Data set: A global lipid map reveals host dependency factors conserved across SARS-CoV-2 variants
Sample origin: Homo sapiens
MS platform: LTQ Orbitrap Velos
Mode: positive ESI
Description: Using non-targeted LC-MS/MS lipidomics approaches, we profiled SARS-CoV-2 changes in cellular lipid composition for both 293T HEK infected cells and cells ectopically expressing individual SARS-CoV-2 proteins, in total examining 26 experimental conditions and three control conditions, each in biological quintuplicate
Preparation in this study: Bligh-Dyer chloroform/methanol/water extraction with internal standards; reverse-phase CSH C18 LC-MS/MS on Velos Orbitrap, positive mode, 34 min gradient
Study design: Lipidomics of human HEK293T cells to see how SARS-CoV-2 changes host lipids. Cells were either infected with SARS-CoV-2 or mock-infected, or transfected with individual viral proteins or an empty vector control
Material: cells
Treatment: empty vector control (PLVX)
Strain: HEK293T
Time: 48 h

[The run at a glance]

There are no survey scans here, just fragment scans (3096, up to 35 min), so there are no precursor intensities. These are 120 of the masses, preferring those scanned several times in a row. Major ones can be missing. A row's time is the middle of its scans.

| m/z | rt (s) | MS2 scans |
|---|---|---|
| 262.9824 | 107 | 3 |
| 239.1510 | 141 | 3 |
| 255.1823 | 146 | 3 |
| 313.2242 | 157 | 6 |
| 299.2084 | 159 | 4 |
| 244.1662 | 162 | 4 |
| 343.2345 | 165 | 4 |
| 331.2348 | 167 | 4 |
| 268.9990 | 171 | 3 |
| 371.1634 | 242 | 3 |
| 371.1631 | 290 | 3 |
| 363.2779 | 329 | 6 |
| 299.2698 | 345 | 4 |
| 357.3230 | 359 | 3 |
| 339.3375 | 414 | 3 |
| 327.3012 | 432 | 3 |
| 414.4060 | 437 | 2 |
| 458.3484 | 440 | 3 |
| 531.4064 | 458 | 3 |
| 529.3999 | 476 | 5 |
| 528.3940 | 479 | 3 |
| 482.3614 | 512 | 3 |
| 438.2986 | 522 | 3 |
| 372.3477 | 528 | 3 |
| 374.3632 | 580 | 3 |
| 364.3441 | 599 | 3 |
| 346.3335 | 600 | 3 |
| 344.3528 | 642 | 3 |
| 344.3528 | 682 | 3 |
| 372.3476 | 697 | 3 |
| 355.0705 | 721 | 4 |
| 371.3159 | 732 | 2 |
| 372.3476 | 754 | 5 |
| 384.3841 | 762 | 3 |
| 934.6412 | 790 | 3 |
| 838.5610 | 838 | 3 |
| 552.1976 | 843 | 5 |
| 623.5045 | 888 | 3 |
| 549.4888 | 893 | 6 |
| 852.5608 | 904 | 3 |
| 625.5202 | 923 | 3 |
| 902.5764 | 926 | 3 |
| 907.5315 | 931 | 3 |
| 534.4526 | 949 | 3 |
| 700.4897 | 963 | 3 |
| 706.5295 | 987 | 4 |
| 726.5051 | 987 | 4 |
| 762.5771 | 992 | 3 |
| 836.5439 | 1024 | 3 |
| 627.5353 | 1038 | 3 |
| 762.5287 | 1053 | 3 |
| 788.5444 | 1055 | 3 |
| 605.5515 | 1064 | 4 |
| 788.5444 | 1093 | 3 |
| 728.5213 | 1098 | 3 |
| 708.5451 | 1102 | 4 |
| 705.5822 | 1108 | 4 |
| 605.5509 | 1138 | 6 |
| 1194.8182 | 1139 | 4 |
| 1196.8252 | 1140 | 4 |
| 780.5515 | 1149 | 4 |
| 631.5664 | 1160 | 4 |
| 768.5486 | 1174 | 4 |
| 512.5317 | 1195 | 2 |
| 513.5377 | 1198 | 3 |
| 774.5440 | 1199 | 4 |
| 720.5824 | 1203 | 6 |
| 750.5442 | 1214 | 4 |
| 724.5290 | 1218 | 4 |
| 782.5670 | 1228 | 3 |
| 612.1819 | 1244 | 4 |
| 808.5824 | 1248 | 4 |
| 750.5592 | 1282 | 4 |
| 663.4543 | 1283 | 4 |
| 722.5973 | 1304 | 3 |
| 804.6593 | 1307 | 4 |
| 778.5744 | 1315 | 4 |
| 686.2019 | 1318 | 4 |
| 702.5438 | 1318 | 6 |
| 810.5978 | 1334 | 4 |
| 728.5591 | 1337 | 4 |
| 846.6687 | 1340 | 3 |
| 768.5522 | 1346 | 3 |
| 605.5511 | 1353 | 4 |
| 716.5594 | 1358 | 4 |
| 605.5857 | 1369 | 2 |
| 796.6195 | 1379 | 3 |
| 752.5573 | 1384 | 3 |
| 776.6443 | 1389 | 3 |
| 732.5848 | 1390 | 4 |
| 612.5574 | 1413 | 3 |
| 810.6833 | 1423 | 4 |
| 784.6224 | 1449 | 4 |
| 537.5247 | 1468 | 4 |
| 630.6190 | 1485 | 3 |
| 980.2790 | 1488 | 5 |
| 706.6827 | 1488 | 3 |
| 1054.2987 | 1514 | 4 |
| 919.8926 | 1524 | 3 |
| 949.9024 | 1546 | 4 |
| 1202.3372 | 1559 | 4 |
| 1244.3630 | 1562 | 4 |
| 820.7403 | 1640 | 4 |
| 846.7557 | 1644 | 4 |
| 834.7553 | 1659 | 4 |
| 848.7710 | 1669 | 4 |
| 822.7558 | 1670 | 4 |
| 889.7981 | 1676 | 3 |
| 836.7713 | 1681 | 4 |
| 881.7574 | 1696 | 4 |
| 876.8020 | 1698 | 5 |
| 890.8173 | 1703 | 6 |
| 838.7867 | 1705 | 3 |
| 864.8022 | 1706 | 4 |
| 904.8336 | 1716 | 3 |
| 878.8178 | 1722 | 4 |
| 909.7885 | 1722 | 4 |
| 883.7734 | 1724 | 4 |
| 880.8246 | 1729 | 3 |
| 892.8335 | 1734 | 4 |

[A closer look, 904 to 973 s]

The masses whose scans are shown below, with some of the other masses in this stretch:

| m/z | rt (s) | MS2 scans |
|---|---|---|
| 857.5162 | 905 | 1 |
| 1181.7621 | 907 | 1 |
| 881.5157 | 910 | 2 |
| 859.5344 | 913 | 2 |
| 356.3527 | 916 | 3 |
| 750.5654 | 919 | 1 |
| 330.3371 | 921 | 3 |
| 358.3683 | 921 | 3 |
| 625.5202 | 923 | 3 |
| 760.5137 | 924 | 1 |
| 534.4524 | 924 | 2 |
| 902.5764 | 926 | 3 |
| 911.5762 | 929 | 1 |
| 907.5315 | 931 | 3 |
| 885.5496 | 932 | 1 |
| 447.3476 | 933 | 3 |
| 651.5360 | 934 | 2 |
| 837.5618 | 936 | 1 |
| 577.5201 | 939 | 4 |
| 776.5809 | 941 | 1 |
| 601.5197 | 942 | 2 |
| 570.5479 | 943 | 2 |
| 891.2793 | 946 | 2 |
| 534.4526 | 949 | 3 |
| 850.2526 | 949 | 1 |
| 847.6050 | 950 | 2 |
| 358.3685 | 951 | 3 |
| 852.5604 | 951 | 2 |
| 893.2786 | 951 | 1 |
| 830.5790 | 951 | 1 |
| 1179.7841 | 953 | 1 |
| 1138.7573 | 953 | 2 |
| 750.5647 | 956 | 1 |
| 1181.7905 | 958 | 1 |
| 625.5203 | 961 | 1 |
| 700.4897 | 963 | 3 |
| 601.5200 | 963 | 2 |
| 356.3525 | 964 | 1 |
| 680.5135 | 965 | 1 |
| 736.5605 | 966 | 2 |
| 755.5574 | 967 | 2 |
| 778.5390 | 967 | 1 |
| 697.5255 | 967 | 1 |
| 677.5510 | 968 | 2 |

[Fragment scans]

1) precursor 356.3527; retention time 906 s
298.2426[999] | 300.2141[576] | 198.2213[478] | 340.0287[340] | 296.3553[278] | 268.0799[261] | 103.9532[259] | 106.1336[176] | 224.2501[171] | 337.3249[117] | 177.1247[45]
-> Ion C22H46NO2+, likely [M+H]+ of C22H45NO2; structure open. Some main peaks are unassigned, so the spectrum may be mixed.

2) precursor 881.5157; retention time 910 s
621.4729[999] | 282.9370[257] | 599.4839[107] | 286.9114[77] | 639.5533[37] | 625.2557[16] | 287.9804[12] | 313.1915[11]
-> Likely the lipid PI 36:4 (C45H79O13P, [M+Na]+). This ion alone may not settle the call. Confidence 0.72.
Annotated peaks: 599.4839 C42H63O2+

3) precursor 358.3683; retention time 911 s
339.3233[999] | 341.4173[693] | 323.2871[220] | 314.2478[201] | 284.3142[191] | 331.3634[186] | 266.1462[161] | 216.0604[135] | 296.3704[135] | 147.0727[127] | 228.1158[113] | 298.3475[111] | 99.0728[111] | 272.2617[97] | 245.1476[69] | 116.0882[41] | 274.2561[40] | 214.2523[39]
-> The ion is C22H48NO2+. Some main peaks are unassigned, so the spectrum may be mixed.

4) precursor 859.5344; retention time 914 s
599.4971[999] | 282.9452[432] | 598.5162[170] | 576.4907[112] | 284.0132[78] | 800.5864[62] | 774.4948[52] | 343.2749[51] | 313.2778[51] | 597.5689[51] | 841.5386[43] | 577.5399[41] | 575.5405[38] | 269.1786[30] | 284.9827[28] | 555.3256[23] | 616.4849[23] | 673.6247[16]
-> Appears at about the same time as scan 2, and together they fit one molecule, C45H79O13P, as [M+Na]+ there and [M+H]+ here. The ion is then C45H80O13P+.

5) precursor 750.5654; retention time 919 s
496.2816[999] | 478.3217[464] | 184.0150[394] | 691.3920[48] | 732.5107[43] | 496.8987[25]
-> Ion formula probably C40H81NO9P+. A better scan would help confirm this. Confidence 0.83.

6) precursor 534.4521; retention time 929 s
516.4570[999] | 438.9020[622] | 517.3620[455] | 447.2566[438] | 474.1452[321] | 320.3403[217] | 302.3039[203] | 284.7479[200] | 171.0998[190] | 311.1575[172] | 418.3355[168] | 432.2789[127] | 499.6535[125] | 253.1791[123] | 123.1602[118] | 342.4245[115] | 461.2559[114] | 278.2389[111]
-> Ion formula probably C33H60NO4+. A better scan would help confirm this. Some main peaks are unassigned, so the spectrum may be mixed.

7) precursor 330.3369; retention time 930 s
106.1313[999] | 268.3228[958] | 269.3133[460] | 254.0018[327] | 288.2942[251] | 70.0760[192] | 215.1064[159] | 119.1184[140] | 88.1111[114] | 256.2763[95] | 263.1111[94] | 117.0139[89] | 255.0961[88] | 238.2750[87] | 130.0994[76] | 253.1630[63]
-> Ion formula probably C20H44NO2+. Some main peaks are unassigned, so the spectrum may be mixed.

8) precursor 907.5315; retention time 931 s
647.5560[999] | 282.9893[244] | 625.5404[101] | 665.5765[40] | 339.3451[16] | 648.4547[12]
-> Ion C47H81NaO13P+, likely [M+Na]+ of C47H81O13P; structure open. Confidence 0.91. Likely class: Glycerophospholipids. A better scan would help confirm this.

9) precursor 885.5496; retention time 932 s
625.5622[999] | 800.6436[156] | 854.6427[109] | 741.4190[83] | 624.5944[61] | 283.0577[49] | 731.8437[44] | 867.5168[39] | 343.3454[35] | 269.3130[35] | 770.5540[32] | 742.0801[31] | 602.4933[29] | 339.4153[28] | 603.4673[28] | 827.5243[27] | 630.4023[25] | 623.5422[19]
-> Elutes with scan 8, and the two masses fit one molecule, C47H81O13P, as [M+Na]+ there and [M+H]+ here. That would make the ion C47H82O13P+.

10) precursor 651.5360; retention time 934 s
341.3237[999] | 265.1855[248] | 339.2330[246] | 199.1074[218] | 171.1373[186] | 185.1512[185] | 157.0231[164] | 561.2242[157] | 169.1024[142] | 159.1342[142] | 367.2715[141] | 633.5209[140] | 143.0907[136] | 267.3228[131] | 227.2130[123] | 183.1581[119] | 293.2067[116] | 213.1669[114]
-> The ion is C43H71O4+. A better scan would help confirm this. Some main peaks are unassigned, so the spectrum may be mixed.

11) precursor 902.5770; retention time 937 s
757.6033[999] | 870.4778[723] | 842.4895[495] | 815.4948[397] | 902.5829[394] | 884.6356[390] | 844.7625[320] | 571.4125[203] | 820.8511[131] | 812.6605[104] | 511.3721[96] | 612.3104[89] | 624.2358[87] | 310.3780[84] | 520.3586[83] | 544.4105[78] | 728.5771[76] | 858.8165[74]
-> Ion formula probably C47H85NO13P+. This ion alone may not settle the call.

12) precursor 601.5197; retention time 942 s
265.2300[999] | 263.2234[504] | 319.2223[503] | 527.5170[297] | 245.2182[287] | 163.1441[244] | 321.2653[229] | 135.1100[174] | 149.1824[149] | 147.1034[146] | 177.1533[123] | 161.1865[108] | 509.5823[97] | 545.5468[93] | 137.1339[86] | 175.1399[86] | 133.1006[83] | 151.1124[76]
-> Ion formula probably C39H69O4+. Some main peaks are unassigned, so the spectrum may be mixed.

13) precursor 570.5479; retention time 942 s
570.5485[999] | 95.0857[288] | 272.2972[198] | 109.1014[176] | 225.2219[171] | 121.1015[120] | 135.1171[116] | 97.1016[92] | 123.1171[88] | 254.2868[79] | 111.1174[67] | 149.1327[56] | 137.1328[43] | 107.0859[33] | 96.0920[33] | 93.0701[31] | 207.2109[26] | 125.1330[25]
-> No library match. No formula scored well. By mass alone: 149.1327 C11H17+, 137.1328 C10H17+, 135.1171 C10H15+, 125.1330 C9H17+, 123.1171 C9H15+, 121.1015 C9H13+, 111.1174 C8H15+, 109.1014 C8H13+, 107.0859 C8H11+, 97.1016 C7H13+, 95.0857 C7H11+, 93.0701 C7H9+.

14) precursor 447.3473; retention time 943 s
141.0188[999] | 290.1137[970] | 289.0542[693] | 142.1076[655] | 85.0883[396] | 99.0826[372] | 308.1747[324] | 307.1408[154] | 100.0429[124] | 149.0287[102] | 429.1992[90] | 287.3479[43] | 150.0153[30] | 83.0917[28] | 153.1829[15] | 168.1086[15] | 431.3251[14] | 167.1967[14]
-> Ion C28H47O4+, likely [M+H]+ of C28H46O4; structure open. Some main peaks are unassigned, so the spectrum may be mixed.

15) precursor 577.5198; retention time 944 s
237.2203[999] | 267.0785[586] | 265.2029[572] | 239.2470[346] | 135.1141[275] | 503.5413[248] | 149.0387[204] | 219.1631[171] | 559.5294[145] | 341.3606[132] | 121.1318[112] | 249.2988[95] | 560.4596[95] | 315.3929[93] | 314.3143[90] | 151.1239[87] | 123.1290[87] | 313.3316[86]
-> Ion formula probably C37H69O4+.

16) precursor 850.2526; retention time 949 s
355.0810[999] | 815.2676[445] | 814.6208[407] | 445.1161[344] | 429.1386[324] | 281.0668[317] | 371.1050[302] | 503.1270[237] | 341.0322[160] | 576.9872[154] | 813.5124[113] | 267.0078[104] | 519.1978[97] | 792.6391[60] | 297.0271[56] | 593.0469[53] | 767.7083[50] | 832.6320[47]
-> Likely siloxane background ion. A better scan would help confirm this. Confidence 0.93.

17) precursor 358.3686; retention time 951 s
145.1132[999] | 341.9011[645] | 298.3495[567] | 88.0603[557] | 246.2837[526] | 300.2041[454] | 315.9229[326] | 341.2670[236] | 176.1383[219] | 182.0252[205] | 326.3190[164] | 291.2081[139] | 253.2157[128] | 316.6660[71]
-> Ion formula probably C22H48NO2+.

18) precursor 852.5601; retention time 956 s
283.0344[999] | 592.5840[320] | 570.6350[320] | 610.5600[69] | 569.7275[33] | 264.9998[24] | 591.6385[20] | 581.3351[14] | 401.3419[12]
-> Ion formula probably C43H83NO13P+. A better scan would help confirm this.

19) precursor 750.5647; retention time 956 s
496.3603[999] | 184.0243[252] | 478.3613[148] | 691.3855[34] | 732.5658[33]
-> Ion formula probably C40H81NO9P+. A better scan would help confirm this.

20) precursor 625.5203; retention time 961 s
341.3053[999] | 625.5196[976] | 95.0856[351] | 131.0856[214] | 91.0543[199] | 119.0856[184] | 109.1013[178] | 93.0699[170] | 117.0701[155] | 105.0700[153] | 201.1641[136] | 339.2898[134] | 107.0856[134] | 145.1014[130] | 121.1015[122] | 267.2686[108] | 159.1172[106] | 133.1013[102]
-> Ion formula probably C41H69O4+.
Annotated peaks: 625.5196 precursor; 341.3053 C21H41O3+; 339.2898 C21H39O3+; 267.2686 C18H35O+; 201.1641 C15H21+; 159.1172 C12H15+; 145.1014 C11H13+; 133.1013 C10H13+; 131.0856 C10H11+; 121.1015 C9H13+; 119.0856 C9H11+; 117.0701 C9H9+; 109.1013 C8H13+; 107.0856 C8H11+; 105.0700 C8H9+; 95.0856 C7H11+; 93.0699 C7H9+; 91.0543 C7H7+

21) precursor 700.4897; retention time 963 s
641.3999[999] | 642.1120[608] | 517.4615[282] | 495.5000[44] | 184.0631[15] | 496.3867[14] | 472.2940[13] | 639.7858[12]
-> The ion is C36H72NNaO8P+. A better scan would help confirm this.

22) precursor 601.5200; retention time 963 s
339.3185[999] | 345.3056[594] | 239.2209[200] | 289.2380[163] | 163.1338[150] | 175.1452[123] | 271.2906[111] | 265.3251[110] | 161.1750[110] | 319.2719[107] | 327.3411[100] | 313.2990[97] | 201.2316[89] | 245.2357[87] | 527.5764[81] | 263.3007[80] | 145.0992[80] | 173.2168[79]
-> Ion formula probably C39H69O4+. A better scan would help confirm this. Some main peaks are unassigned, so the spectrum may be mixed.

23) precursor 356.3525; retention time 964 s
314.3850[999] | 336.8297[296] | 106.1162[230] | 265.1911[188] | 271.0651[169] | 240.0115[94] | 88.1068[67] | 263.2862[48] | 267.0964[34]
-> The ion is C22H46NO2+. Some main peaks are unassigned, so the spectrum may be mixed.

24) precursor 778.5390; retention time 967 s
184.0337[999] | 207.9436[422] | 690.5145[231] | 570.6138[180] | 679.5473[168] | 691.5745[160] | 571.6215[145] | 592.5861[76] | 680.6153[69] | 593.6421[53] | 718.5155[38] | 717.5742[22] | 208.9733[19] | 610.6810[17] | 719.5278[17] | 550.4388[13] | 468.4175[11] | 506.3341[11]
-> Ion formula probably C44H77NO8P+. A better scan would help confirm this.

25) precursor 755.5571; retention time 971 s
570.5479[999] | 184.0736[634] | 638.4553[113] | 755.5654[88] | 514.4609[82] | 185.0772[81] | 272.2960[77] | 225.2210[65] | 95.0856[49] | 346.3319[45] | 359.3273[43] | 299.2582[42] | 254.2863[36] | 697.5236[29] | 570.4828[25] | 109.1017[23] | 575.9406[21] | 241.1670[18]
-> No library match. Tentative formulas, best first: C45H75N2O7+, score 0.13.

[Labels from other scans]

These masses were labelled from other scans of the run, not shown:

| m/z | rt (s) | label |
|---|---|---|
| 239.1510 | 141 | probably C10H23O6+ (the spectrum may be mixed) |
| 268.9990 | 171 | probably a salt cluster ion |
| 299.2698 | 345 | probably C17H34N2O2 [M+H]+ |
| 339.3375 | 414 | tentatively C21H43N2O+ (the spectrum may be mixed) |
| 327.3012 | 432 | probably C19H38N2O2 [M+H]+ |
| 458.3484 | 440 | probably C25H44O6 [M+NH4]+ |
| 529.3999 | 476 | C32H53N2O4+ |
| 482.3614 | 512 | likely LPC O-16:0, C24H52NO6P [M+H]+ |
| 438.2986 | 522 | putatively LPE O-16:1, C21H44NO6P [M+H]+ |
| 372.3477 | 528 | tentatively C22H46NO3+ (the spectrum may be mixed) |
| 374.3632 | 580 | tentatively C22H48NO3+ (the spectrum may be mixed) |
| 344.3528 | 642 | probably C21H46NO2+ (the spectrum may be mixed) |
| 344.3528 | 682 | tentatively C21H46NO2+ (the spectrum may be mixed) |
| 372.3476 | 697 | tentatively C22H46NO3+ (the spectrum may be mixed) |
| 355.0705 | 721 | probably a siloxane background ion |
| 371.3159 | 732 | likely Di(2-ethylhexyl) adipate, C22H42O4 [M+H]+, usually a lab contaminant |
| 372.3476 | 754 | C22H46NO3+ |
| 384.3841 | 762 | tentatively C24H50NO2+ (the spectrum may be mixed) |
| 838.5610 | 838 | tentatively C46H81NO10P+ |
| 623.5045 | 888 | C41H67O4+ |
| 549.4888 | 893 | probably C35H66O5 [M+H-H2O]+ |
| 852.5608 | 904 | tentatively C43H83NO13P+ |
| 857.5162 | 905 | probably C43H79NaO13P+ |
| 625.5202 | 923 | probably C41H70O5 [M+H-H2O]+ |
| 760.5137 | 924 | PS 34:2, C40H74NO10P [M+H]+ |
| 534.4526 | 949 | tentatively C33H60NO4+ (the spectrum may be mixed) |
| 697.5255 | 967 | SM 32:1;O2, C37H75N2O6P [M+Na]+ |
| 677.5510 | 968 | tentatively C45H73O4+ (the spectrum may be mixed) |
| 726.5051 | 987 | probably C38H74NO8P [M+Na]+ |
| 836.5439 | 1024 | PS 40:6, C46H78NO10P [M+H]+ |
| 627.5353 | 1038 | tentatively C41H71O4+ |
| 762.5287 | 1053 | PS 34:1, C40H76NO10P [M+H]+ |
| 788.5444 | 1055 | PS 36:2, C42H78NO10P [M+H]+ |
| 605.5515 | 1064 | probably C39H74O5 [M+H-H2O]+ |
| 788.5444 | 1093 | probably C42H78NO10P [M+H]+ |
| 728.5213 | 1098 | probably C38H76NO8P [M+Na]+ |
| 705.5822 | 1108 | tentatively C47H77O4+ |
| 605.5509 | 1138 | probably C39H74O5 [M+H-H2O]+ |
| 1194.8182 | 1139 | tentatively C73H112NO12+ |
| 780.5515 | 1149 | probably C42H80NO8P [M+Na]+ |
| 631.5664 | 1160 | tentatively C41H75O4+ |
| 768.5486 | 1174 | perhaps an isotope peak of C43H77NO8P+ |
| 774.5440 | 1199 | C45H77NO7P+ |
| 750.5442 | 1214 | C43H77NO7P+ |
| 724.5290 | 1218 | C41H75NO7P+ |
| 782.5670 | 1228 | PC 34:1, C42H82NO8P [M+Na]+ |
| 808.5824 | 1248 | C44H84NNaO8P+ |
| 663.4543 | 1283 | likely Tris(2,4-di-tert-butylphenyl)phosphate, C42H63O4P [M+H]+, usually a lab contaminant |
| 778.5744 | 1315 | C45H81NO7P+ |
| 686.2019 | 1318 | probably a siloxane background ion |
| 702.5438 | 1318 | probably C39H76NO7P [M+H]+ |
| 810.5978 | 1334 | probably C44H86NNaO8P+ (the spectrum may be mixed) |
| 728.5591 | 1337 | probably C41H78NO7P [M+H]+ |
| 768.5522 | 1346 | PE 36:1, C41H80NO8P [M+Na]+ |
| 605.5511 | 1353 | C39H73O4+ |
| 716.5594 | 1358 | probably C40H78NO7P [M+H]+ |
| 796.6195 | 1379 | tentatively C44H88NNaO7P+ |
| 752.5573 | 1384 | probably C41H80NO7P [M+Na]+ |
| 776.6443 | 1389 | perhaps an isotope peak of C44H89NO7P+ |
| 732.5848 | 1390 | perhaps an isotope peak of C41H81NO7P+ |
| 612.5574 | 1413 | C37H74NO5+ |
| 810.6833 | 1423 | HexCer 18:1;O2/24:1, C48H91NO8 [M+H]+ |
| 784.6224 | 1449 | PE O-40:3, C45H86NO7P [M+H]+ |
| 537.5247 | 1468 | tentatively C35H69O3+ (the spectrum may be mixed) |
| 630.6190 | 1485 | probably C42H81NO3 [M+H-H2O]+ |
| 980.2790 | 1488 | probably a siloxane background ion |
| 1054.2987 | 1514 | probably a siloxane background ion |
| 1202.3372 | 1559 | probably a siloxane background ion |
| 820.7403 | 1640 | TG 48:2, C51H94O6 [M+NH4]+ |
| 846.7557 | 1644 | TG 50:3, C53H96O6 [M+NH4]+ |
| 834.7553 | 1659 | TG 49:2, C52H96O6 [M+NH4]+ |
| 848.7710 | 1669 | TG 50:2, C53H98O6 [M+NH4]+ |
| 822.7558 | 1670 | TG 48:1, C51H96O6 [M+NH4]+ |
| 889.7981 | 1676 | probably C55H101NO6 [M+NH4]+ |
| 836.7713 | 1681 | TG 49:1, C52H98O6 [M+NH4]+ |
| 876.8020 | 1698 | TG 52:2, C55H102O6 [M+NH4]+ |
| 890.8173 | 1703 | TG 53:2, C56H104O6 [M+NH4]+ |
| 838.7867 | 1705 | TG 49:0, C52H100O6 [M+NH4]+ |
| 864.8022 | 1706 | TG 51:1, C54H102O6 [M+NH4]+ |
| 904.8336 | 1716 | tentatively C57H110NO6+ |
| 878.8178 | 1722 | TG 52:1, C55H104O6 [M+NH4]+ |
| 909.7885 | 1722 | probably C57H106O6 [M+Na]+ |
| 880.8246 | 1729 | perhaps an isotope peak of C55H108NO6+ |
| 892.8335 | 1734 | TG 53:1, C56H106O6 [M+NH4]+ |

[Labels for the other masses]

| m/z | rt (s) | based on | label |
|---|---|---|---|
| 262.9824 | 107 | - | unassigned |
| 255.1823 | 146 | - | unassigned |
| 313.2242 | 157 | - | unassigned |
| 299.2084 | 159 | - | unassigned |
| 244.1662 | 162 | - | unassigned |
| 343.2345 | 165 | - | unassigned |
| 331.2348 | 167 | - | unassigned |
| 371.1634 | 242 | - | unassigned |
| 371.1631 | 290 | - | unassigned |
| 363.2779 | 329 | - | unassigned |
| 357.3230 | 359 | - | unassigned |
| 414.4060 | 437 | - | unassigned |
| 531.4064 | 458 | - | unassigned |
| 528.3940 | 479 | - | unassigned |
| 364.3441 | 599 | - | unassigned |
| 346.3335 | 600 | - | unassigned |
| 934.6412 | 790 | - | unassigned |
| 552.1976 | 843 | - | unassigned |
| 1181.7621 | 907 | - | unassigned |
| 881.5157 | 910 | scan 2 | likely PI 36:4, C45H79O13P [M+Na]+ |
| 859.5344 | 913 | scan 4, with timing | probably [M+H]+ of the molecule that gives 881.5157 (likely PI 36:4) |
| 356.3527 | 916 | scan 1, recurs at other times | probably C22H45NO2 [M+H]+ (the spectrum may be mixed) (perhaps background, or a peak's tail) |
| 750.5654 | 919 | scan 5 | tentatively C40H81NO9P+ |
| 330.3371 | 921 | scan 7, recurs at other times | tentatively C20H44NO2+ (the spectrum may be mixed) (perhaps background, or a peak's tail) |
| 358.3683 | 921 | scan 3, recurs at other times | probably C22H48NO2+ (the spectrum may be mixed) (perhaps background, or a peak's tail) |
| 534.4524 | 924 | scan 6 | tentatively C33H60NO4+ (the spectrum may be mixed) |
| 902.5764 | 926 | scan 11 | tentatively C47H85NO13P+ |
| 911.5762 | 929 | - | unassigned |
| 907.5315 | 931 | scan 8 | probably C47H81O13P [M+Na]+ |
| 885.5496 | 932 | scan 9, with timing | probably [M+H]+ of the molecule that gives 907.5315 (C47H81O13P) |
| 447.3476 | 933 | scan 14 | probably C28H46O4 [M+H]+ (the spectrum may be mixed) |
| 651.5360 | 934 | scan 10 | probably C43H71O4+ (the spectrum may be mixed) |
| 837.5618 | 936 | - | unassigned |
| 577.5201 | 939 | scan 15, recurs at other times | tentatively C37H69O4+ (perhaps background, or a peak's tail) |
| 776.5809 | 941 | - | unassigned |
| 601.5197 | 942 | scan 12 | tentatively C39H69O4+ (the spectrum may be mixed) |
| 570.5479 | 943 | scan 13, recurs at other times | unassigned (perhaps background, or a peak's tail) |
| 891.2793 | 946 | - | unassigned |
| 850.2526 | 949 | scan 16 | probably a siloxane background ion |
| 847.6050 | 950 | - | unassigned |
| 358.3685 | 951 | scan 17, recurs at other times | tentatively C22H48NO2+ (perhaps background, or a peak's tail) |
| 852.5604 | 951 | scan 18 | tentatively C43H83NO13P+ |
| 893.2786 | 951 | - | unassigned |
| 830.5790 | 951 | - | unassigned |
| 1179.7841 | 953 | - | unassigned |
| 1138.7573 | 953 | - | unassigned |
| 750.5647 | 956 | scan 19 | tentatively C40H81NO9P+ |
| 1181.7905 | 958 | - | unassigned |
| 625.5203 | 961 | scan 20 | tentatively C41H69O4+ |
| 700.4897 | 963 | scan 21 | probably C36H72NNaO8P+ |
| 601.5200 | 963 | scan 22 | tentatively C39H69O4+ (the spectrum may be mixed) |
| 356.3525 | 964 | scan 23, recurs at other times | probably C22H46NO2+ (the spectrum may be mixed) (perhaps background, or a peak's tail) |
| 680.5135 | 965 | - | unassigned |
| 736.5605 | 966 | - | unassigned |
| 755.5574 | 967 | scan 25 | unassigned |
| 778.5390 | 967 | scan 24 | tentatively C44H77NO8P+ |
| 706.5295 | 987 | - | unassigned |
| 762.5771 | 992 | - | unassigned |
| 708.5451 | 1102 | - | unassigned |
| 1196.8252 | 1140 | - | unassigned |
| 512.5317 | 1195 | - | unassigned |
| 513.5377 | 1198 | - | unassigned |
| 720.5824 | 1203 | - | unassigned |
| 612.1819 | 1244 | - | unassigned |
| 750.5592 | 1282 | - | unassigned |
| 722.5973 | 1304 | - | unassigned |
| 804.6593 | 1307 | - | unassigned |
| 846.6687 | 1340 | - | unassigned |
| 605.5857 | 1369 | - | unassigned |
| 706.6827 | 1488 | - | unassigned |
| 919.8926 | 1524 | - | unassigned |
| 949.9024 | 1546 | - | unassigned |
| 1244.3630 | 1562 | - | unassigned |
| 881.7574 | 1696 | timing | probably [M+Na]+ of the molecule that gives 876.8020 (TG 52:2) |
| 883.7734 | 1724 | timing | probably [M+Na]+ of the molecule that gives 878.8178 (TG 52:1) |

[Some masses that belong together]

- At 910 s, 2 masses probably come from one molecule, likely PI 36:4 (C45H79O13P): 881.5157 [M+Na]+ and 859.5344 [M+H]+.
- At 931 s, 2 masses probably come from one molecule, C47H81O13P: 907.5315 [M+Na]+ and 885.5496 [M+H]+.
- At 1698 s, 2 masses probably come from one molecule, TG 52:2 (C55H102O6): 876.8020 [M+NH4]+ and 881.7574 [M+Na]+.
- At 1722 s, 2 masses probably come from one molecule, TG 52:1 (C55H104O6): 878.8178 [M+NH4]+ and 883.7734 [M+Na]+.